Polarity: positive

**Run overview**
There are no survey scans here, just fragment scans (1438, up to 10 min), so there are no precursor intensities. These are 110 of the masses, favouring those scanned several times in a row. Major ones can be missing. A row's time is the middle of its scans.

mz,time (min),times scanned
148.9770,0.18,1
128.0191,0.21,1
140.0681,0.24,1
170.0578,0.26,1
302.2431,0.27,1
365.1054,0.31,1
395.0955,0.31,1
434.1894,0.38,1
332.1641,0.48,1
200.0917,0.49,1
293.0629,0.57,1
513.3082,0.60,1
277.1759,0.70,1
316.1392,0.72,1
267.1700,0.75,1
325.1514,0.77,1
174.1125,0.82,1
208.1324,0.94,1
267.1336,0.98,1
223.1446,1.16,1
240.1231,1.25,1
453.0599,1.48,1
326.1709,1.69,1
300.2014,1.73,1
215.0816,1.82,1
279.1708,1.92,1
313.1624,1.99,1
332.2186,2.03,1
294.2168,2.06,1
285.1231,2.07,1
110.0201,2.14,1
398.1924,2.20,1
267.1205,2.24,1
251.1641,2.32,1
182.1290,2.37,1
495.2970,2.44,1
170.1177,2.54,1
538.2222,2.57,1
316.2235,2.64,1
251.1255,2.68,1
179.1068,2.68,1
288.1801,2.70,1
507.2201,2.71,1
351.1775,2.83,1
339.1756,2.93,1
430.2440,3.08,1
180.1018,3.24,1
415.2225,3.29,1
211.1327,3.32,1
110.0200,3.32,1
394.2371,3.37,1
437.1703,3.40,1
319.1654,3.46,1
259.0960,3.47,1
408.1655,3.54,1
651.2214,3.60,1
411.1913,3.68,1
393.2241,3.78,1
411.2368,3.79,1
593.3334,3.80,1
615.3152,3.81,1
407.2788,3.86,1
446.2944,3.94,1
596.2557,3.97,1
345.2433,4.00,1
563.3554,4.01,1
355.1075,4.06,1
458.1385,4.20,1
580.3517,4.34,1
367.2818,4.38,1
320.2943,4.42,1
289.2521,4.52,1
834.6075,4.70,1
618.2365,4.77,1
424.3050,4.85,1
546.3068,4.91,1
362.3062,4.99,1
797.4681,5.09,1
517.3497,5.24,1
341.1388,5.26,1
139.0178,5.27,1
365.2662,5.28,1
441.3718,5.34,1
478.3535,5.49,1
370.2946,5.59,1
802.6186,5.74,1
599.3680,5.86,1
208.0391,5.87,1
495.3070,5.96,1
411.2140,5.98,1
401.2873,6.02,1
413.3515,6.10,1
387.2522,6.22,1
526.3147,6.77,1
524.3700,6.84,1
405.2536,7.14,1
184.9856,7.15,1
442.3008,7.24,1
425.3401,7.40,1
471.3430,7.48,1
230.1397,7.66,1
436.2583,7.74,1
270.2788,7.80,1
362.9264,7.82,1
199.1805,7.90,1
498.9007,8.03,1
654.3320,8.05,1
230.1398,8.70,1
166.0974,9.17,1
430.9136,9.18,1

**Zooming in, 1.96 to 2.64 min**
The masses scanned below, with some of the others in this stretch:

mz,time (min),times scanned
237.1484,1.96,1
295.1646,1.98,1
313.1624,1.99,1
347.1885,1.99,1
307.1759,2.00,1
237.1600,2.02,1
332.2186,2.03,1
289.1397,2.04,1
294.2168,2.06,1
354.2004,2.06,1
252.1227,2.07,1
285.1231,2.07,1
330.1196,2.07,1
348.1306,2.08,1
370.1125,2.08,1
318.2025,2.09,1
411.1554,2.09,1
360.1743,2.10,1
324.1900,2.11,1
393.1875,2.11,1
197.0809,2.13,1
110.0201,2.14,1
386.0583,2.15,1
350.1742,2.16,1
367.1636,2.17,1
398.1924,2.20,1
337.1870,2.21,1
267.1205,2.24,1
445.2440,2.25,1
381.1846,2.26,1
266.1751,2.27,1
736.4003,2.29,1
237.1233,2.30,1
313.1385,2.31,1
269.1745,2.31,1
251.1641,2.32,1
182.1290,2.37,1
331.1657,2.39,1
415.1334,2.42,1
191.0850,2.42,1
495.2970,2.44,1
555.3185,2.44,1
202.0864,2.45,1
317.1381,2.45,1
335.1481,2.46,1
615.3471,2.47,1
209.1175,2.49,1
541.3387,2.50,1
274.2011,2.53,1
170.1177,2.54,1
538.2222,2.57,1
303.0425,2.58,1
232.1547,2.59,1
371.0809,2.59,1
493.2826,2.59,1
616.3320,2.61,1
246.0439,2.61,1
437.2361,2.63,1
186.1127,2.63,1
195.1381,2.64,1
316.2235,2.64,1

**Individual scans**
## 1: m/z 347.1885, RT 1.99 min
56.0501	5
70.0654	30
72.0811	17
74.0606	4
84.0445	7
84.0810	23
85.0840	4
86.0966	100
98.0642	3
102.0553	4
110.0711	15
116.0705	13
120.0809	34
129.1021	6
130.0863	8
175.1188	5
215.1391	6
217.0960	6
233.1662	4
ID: Fragments with one fitting formula: 130.0863 C6H12NO2+, 120.0809 C8H10N+, 116.0705 C5H10NO2+, 110.0711 C5H8N3+, 86.0966 C5H12N+, 84.0810 C5H10N+, 84.0445 C4H6NO+, 72.0811 C4H10N+, 70.0654 C4H8N+, 56.0501 C3H6N+. Often a marker: 120.0809 (phenylalanine immonium), 86.0966 (leucine or isoleucine immonium), 84.0810 (lysine or pipecolate immonium); isomers are possible. Candidate ion formulas, none certain: C19H28N2O2P+ 0.45. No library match.

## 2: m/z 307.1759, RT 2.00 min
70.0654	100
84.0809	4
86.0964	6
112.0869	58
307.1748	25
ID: Likely the lipid FA 9:4 amide of arginine (C15H22N4O3, [M+H]+). A better scan would help confirm this.
Peak formulas, by exact mass:
  307.1748 C15H23N4O3+ precursor
  112.0869 C5H10N3+
  86.0964 C5H12N+
  84.0809 C5H10N+
  70.0654 C4H8N+

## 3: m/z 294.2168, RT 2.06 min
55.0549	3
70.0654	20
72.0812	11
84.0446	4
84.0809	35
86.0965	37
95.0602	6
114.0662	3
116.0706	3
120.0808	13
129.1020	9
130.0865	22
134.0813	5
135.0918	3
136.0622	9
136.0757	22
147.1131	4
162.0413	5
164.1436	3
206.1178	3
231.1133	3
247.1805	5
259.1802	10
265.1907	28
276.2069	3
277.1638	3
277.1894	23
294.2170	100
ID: Ion formula probably C16H28N3O2+. A better scan would help confirm this.
Peak formulas, by exact mass:
  294.2170 C16H28N3O2+ precursor
  276.2069 C16H26N3O+ (H2O lost)
  265.1907 C15H25N2O2+ (CH3N lost)
  259.1802 C16H23N2O+ (H2O + NH3 lost)
  247.1805 C15H23N2O+ (CH5NO lost)
  206.1178 C12H16NO2+ (C4H12N2 lost)
  164.1436 C11H18N+
  147.1131 C6H15N2O2+
  136.0757 C8H10NO+
  135.0918 C8H11N2+
  130.0865 C6H12NO2+
  129.1020 C6H13N2O+
  120.0808 C8H10N+
  116.0706 C5H10NO2+
  114.0662 C4H8N3O+
  95.0602 C5H7N2+
  86.0965 C5H12N+
  84.0809 C5H10N+
  84.0446 C4H6NO+
  72.0812 C4H10N+
  70.0654 C4H8N+
  55.0549 C4H7+

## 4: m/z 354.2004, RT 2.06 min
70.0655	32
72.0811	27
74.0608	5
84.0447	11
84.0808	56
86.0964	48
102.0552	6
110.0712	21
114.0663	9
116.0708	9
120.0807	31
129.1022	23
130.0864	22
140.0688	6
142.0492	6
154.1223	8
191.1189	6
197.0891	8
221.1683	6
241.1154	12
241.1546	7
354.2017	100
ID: Likely formula C15H29N3O5 ([M+Na]+, ion C15H29N3NaO5+).
Peak formulas, by exact mass:
  354.2017 C15H29N3NaO5+ precursor
  241.1546 C12H21N2O3+
  241.1154 C9H18N2NaO4+
  197.0891 C7H14N2NaO3+
  191.1189 C11H15N2O+
  154.1223 C9H16NO+
  142.0492 C6H8NO3+
  140.0688 C5H11NNaO2+
  130.0864 C6H12NO2+
  129.1022 C6H13N2O+
  120.0807 C8H10N+
  116.0708 C5H10NO2+
  114.0663 C4H8N3O+
  110.0712 C5H8N3+
  102.0552 C4H8NO2+
  86.0964 C5H12N+
  84.0808 C5H10N+
  84.0447 C4H6NO+
  74.0608 C3H8NO+
  72.0811 C4H10N+
  70.0655 C4H8N+

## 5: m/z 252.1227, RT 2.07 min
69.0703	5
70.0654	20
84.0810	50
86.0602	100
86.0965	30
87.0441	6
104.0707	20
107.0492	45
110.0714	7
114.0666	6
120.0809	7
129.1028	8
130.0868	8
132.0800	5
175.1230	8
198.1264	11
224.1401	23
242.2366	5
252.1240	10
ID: Likely formula C13H17NO4 ([M+H]+, ion C13H18NO4+). Class: Carboxylic acids and derivatives. A better scan would help confirm this.
Peak formulas, by exact mass:
  252.1240 C13H18NO4+ precursor
  132.0800 C9H10N+
  130.0868 C6H12NO2+
  120.0809 C8H10N+
  107.0492 C7H7O+
  104.0707 C4H10NO2+
  87.0441 C4H7O2+
  86.0965 C5H12N+
  86.0602 C4H8NO+
  84.0810 C5H10N+
  70.0654 C4H8N+
  69.0703 C5H9+

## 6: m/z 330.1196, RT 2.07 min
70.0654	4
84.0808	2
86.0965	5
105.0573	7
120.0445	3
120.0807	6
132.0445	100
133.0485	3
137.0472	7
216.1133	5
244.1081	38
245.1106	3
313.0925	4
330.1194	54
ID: Fragments with one fitting formula: 120.0807 C8H10N+. No confident formula. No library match.

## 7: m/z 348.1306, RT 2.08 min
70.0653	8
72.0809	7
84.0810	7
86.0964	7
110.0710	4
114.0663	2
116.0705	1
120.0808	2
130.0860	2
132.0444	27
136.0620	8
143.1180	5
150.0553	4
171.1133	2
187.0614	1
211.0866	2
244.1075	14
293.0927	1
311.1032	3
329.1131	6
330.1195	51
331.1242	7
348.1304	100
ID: Ion formula probably C15H18N5O5+. This ion alone may not settle the call.
Peak formulas, by exact mass:
  348.1304 C15H18N5O5+ precursor
  330.1195 C15H16N5O4+ (H2O lost)
  329.1131 C15H15N5O4+•
  244.1075 C13H14N3O2+
  211.0866 C13H11N2O+
  150.0553 C8H8NO2+
  136.0620 C5H6N5+
  132.0444 C8H6NO+
  110.0710 C5H8N3+
  86.0964 C5H12N+
  84.0810 C5H10N+
  72.0809 C4H10N+
  70.0653 C4H8N+

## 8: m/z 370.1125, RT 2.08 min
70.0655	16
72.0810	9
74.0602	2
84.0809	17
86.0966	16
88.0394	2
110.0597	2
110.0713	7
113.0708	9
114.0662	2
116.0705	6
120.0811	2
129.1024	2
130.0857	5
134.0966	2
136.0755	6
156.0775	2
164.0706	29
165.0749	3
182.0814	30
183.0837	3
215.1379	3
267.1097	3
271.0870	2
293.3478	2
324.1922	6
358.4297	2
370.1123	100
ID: Ion formula probably C15H17N5NaO5+. This ion alone may not settle the call.
Peak formulas, by exact mass:
  370.1123 C15H17N5NaO5+ precursor
  182.0814 C9H12NO3+
  164.0706 C9H10NO2+
  156.0775 C6H10N3O2+
  136.0755 C8H10NO+
  134.0966 C9H12N+
  130.0857 C6H12NO2+
  129.1024 C6H13N2O+
  120.0811 C8H10N+
  116.0705 C5H10NO2+
  114.0662 C4H8N3O+
  113.0708 C5H9N2O+
  110.0713 C5H8N3+
  110.0597 C6H8NO+
  88.0394 C3H6NO2+
  86.0966 C5H12N+
  84.0809 C5H10N+
  74.0602 C3H8NO+
  72.0810 C4H10N+
  70.0655 C4H8N+

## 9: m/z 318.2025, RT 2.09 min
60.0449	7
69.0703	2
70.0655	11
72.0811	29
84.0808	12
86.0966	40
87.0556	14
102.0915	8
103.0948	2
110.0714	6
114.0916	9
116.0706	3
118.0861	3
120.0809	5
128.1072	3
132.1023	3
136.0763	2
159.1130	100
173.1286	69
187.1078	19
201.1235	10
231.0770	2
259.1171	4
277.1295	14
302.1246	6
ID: Likely formula C14H27N3O5 ([M+H]+, ion C14H28N3O5+). Class: Carboxylic acids and derivatives.
Peak formulas, by exact mass:
  201.1235 C9H17N2O3+
  187.1078 C8H15N2O3+
  173.1286 C8H17N2O2+
  159.1130 C7H15N2O2+
  120.0809 C8H10N+
  114.0916 C6H12NO+
  110.0714 C5H8N3+
  102.0915 C5H12NO+
  87.0556 C3H7N2O+
  86.0966 C5H12N+
  84.0808 C5H10N+
  72.0811 C4H10N+
  70.0655 C4H8N+
  60.0449 C2H6NO+
Structure candidates for C14H27N3O5 [M+H]+, most likely first:
  Ser-Val-Ile, CCC(C)C(NC(=O)C(NC(=O)C(N)CO)C(C)C)C(=O)O (20%)
  Ser-Val-Leu, CC(C)CC(NC(=O)C(NC(=O)C(N)CO)C(C)C)C(=O)O (15%)
  Ser-Leu-Val, CC(C)CC(NC(=O)C(N)CO)C(=O)NC(C(=O)O)C(C)C (7%)
  none of these (58%)

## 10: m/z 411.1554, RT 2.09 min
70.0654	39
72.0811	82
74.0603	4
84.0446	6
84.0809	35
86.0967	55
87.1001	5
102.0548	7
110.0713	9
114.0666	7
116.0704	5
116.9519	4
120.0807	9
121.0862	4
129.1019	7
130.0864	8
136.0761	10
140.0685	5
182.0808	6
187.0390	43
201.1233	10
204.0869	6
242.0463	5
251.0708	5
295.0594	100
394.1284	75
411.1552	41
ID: Losses from the precursor: NH3 to 394.1284. Candidate ion formulas, none certain: C22H23N2O6+ 0.85; C14H27N4O8S+ 0.11. If C22H23N2O6+: fragments: 394.1284 C22H20NO6+, 295.0594 C17H11O5+, 251.0708 C16H11O3+, 204.0869 C8H14NO5+, 187.0390 C11H7O3+, 182.0808 C9H12NO3+, 136.0761 C8H10NO+, 130.0864 C6H12NO2+, 129.1019 C6H13N2O+, 120.0807 C8H10N+, 116.0704 C5H10NO2+, 102.0548 C4H8NO2+, 86.0967 C5H12N+, 84.0809 C5H10N+, 84.0446 C4H6NO+, 74.0603 C3H8NO+, 72.0811 C4H10N+, 70.0654 C4H8N+. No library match.

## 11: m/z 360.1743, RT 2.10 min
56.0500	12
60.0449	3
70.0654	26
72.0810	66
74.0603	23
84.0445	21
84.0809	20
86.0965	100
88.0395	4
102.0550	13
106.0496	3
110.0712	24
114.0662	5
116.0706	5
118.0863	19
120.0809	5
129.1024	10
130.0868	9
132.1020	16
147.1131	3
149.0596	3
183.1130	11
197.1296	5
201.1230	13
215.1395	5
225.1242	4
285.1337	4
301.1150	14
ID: Fragments with one fitting formula: 132.1020 C6H14NO2+, 130.0868 C6H12NO2+, 129.1024 C6H13N2O+, 118.0863 C5H12NO2+, 116.0706 C5H10NO2+, 110.0712 C5H8N3+, 102.0550 C4H8NO2+, 86.0965 C5H12N+, 84.0809 C5H10N+, 84.0445 C4H6NO+, 74.0603 C3H8NO+, 72.0810 C4H10N+, 70.0654 C4H8N+, 56.0500 C3H6N+. Often a marker: 110.0712 (histidine immonium), 86.0965 (leucine or isoleucine immonium), 84.0809 (lysine or pipecolate immonium); isomers are possible. Candidate ion formulas, none certain: C19H26N3O2S+ 0.45; C13H27N3NaO7+ 0.13. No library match.

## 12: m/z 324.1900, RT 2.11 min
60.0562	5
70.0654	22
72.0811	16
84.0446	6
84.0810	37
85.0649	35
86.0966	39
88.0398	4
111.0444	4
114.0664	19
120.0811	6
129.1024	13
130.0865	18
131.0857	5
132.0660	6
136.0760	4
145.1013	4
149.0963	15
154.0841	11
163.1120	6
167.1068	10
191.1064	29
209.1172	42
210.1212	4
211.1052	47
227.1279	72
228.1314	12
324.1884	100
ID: Likely formula C14H27N3O4 ([M+Na]+, ion C14H27N3NaO4+). A better scan would help confirm this.
Peak formulas, by exact mass:
  324.1884 C14H27N3NaO4+ precursor
  227.1279 C12H19O4+ (C2H8N3Na lost)
  211.1052 C8H16N2NaO3+
  209.1172 C12H17O3+
  191.1064 C12H15O2+
  167.1068 C10H15O2+
  163.1120 C11H15O+
  154.0841 C6H13NNaO2+
  149.0963 C10H13O+
  145.1013 C11H13+
  136.0760 C8H10NO+
  132.0660 C5H10NO3+
  131.0857 C10H11+
  130.0865 C6H12NO2+
  129.1024 C6H13N2O+
  120.0811 C8H10N+
  114.0664 C4H8N3O+
  111.0444 C6H7O2+
  88.0398 C3H6NO2+
  86.0966 C5H12N+
  85.0649 C5H9O+
  84.0810 C5H10N+
  84.0446 C4H6NO+
  72.0811 C4H10N+
  70.0654 C4H8N+
Structure candidates for C14H27N3O4 [M+Na]+, most likely first:
  Leu-Ala-Val, CC(C)CC(N)C(=O)NC(C)C(=O)NC(C(=O)O)C(C)C (6%)
  Ile-Ala-Val, CCC(C)C(N)C(=O)NC(C)C(=O)NC(C(=O)O)C(C)C (5%)
  Ala-Leu-Val, CC(C)CC(NC(=O)C(C)N)C(=O)NC(C(=O)O)C(C)C (5%)
  Ala-Ile-Val, CCC(C)C(NC(=O)C(C)N)C(=O)NC(C(=O)O)C(C)C (4%)
  none of these (80%)

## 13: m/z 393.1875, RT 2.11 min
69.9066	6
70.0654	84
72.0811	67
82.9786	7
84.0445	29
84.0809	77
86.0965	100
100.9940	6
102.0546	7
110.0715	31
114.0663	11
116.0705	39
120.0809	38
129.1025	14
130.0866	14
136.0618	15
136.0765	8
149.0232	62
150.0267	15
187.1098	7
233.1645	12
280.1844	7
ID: Fragments with one fitting formula: 136.0765 C8H10NO+, 136.0618 C5H6N5+, 130.0866 C6H12NO2+, 129.1025 C6H13N2O+, 120.0809 C8H10N+, 116.0705 C5H10NO2+, 114.0663 C4H8N3O+, 110.0715 C5H8N3+, 102.0546 C4H8NO2+, 86.0965 C5H12N+, 84.0809 C5H10N+, 84.0445 C4H6NO+, 72.0811 C4H10N+, 70.0654 C4H8N+. Often a marker: 136.0618 (protonated adenine), 120.0809 (phenylalanine immonium), 110.0715 (histidine immonium); isomers are possible. Candidate ion formulas, none certain: C17H25N6O5+ 0.12. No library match.

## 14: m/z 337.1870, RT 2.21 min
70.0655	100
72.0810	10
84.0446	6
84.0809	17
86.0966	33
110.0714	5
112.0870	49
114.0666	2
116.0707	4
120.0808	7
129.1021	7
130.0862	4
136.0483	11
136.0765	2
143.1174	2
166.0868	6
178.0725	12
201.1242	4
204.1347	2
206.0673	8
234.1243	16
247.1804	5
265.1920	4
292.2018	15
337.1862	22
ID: Ion formula probably C16H25N4O4+. This ion alone may not settle the call.
Peak formulas, by exact mass:
  337.1862 C16H25N4O4+ precursor
  265.1920 C15H25N2O2+ (CN2O2 lost)
  247.1804 C15H23N2O+ (CH2N2O3 lost)
  234.1243 C12H16N3O2+
  166.0868 C9H12NO2+
  129.1021 C6H13N2O+
  120.0808 C8H10N+
  112.0870 C5H10N3+
  110.0714 C5H8N3+
  86.0966 C5H12N+
  84.0809 C5H10N+
  84.0446 C4H6NO+
  72.0810 C4H10N+
  70.0655 C4H8N+

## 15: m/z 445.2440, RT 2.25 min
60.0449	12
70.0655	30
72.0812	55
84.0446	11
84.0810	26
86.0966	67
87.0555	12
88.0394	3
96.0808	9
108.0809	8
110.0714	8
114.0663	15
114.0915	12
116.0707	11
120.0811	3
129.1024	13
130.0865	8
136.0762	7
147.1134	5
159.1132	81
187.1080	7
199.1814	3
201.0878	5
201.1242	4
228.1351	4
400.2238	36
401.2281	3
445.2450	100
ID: Losses from the precursor: CH3NO to 400.2238. Fragments with one fitting formula: 159.1132 C7H15N2O2+, 136.0762 C8H10NO+, 130.0865 C6H12NO2+, 129.1024 C6H13N2O+, 116.0707 C5H10NO2+, 114.0915 C6H12NO+, 114.0663 C4H8N3O+, 110.0714 C5H8N3+, 108.0809 C7H10N+, 96.0808 C6H10N+, 87.0555 C3H7N2O+, 86.0966 C5H12N+, 84.0810 C5H10N+, 84.0446 C4H6NO+, 72.0812 C4H10N+, 70.0655 C4H8N+, 60.0449 C2H6NO+. Often a marker: 86.0966 (leucine or isoleucine immonium), 84.0810 (lysine or pipecolate immonium), 70.0655 (proline immonium); isomers are possible. Candidate ion formulas, none certain: C23H33N4O5+ 0.31. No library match.

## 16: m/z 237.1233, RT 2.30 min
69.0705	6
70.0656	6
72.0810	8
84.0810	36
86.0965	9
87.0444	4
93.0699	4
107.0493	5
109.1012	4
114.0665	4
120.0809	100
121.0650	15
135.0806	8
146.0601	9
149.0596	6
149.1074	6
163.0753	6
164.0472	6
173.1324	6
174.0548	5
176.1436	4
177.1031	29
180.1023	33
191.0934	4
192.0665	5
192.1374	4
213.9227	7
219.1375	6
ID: [M+H]+ of C12H16N2O3; probably methyl (2S)-2-[(2-aminoacetyl)amino]-3-phenylpropanoate, COC(=O)C(Cc1ccccc1)NC(=O)CN or a near isomer. Class: Carboxylic acids and derivatives.
Peak formulas, by exact mass:
  192.0665 C10H10NO3+ (C2H7N lost)
  180.1023 C10H14NO2+ (C2H3NO lost)
  177.1031 C10H13N2O+ (C2H4O2 lost)
  174.0548 C10H8NO2+
  163.0753 C10H11O2+ (C2H6N2O lost)
  149.1074 C9H13N2+ (C3H4O3 lost)
  149.0596 C9H9O2+ (C3H8N2O lost)
  146.0601 C9H8NO+ (C3H9NO2 lost)
  135.0806 C9H11O+
  121.0650 C8H9O+
  120.0809 C8H10N+
  107.0493 C7H7O+
  93.0699 C7H9+
  86.0965 C5H12N+
  84.0810 C5H10N+
  72.0810 C4H10N+
  70.0656 C4H8N+
  69.0705 C5H9+

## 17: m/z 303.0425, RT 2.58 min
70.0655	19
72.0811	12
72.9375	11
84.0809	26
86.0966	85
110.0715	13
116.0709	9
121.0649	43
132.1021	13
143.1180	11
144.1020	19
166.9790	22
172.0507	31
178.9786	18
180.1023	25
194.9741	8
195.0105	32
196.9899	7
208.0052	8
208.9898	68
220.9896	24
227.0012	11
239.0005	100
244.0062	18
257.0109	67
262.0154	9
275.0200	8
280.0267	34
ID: Likely iron adduct ion: FeC13H15N2O3+.

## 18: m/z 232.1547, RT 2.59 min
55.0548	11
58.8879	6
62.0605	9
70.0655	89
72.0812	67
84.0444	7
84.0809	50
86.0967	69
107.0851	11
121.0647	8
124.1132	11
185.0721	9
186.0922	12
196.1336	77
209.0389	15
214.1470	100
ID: Losses from the precursor: 2 H2O to 196.1336, C6H10O4 to 86.0967. Fragments with one fitting formula: 86.0967 C5H12N+, 84.0809 C5H10N+, 84.0444 C4H6NO+, 72.0812 C4H10N+, 70.0655 C4H8N+, 62.0605 C2H8NO+, 55.0548 C4H7+. Often a marker: 86.0967 (leucine or isoleucine immonium), 84.0809 (lysine or pipecolate immonium), 70.0655 (proline immonium); isomers are possible. No confident formula. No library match.

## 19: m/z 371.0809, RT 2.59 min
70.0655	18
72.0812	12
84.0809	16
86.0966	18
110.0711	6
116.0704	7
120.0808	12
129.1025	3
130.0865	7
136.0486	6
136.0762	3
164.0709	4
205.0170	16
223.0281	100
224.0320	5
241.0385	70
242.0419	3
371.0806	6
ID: Likely metal adduct ion. A better scan would help confirm this.

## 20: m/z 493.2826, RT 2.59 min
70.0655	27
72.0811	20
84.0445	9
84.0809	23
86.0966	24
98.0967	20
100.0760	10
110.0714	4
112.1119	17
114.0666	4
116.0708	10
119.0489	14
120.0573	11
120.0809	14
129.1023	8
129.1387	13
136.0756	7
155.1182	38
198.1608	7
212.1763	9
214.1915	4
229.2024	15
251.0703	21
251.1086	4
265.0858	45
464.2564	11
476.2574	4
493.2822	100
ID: Ion formula probably C28H37N4O4+.
Peak formulas, by exact mass:
  493.2822 C28H37N4O4+ precursor
  464.2564 C27H34N3O4+ (CH3N lost)
  265.0858 C17H13O3+
  251.0703 C16H11O3+
  229.2024 C11H25N4O+
  214.1915 C11H24N3O+
  212.1763 C11H22N3O+
  198.1608 C10H20N3O+
  155.1182 C8H15N2O+
  136.0756 C8H10NO+
  129.1387 C7H17N2+
  129.1023 C6H13N2O+
  120.0809 C8H10N+
  120.0573 C8H8O+•
  119.0489 C8H7O+
  116.0708 C5H10NO2+
  114.0666 C4H8N3O+
  112.1119 C7H14N+
  110.0714 C5H8N3+
  100.0760 C5H10NO+
  98.0967 C6H12N+
  86.0966 C5H12N+
  84.0809 C5H10N+
  84.0445 C4H6NO+
  72.0811 C4H10N+
  70.0655 C4H8N+
Structure candidates for C28H36N4O4 [M+H]+, most likely first:
  O=C1C2c3cc(ccc3OC2c2ccc(O)cc2)C2CC(O)=NCCCN1CCCCNCCCN2 (21%)
  none of these (79%)

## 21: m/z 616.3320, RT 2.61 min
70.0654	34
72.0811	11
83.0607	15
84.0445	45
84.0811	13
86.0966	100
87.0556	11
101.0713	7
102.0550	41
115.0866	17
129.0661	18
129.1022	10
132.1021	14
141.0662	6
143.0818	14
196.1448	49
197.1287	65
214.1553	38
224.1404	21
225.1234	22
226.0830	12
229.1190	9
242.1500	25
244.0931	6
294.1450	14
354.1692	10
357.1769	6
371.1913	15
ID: Likely formula C26H45N7O10 ([M+H]+, ion C26H46N7O10+).
Peak formulas, by exact mass:
  244.0931 C9H14N3O5+
  242.1500 C11H20N3O3+
  225.1234 C11H17N2O3+
  224.1404 C11H18N3O2+
  214.1553 C10H20N3O2+
  197.1287 C10H17N2O2+
  196.1448 C10H18N3O+
  143.0818 C6H11N2O2+
  141.0662 C6H9N2O2+
  132.1021 C6H14NO2+
  129.1022 C6H13N2O+
  129.0661 C5H9N2O2+
  115.0866 C5H11N2O+
  102.0550 C4H8NO2+
  101.0713 C4H9N2O+
  87.0556 C3H7N2O+
  86.0966 C5H12N+
  84.0811 C5H10N+
  84.0445 C4H6NO+
  83.0607 C4H7N2+
  72.0811 C4H10N+
  70.0654 C4H8N+

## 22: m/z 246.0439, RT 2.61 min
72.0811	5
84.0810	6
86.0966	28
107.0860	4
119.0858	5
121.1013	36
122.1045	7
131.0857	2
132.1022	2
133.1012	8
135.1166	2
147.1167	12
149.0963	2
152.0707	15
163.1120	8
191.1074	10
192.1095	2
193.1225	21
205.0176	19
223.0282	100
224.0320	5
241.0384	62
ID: Fragments with one fitting formula: 152.0707 C8H10NO2+, 84.0810 C5H10N+, 72.0811 C4H10N+. No confident formula. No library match.

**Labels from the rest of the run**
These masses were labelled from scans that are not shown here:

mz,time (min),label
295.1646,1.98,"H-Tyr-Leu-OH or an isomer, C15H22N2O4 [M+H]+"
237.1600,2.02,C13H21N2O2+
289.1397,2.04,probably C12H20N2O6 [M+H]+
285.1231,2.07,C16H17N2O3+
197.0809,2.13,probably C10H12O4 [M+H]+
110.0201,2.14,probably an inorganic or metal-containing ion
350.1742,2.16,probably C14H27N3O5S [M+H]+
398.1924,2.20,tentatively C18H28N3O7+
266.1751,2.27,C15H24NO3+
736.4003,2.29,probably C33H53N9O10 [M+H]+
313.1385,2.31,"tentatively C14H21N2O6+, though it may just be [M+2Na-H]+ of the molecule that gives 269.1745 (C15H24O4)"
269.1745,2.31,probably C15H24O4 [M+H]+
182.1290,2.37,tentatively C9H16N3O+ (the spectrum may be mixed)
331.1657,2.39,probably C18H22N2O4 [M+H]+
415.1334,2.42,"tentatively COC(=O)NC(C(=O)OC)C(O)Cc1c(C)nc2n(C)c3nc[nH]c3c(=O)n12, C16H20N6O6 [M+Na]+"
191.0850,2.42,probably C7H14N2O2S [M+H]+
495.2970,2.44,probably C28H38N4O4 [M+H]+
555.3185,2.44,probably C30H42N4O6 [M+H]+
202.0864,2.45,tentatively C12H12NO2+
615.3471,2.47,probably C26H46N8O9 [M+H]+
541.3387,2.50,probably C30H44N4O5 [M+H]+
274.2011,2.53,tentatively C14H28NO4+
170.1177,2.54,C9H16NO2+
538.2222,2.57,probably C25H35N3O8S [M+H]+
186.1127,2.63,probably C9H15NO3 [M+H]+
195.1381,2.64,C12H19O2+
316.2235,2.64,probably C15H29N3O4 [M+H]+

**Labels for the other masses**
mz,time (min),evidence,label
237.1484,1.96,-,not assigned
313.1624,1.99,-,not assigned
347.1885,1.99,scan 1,not assigned
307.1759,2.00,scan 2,"likely FA 9:4 amide of arginine, C15H22N4O3 [M+H]+"
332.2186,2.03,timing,probably [M+H]+ of the molecule that gives 354.2004 (C15H29N3O5)
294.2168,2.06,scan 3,tentatively C16H28N3O2+
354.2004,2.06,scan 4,probably C15H29N3O5 [M+Na]+
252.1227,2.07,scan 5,probably C13H17NO4 [M+H]+
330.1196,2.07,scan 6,not assigned
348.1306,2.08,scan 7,tentatively C15H18N5O5+
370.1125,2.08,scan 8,tentatively C15H17N5NaO5+
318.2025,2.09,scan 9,probably C14H27N3O5 [M+H]+
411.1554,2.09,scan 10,not assigned
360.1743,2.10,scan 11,not assigned
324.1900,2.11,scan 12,probably C14H27N3O4 [M+Na]+
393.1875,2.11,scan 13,not assigned
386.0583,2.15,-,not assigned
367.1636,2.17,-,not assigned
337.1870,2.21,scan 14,tentatively C16H25N4O4+
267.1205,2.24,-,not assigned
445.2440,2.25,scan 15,not assigned
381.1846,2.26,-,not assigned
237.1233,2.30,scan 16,"likely methyl (2S)-2-[(2-aminoacetyl)amino]-3-phenylpropanoate or an isomer, C12H16N2O3 [M+H]+"
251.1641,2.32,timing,probably [M+H-H2O]+ of the molecule that gives 269.1745 (C15H24O4)
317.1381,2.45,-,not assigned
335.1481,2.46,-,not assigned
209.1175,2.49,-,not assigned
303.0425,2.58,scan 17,probably an iron adduct ion
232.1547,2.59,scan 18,not assigned
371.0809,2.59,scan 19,probably a metal adduct ion
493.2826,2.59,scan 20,tentatively C28H37N4O4+
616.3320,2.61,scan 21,probably C26H45N7O10 [M+H]+
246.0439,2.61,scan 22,not assigned
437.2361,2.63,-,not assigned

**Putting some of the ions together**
- At 2.06 min, 2 masses probably come from one molecule, C15H29N3O5: 354.2004 [M+Na]+ and 332.2186 [M+H]+.
- At 2.31 min, 2 masses probably come from one molecule, C15H24O4: 269.1745 [M+H]+ and 251.1641 [M+H-H2O]+.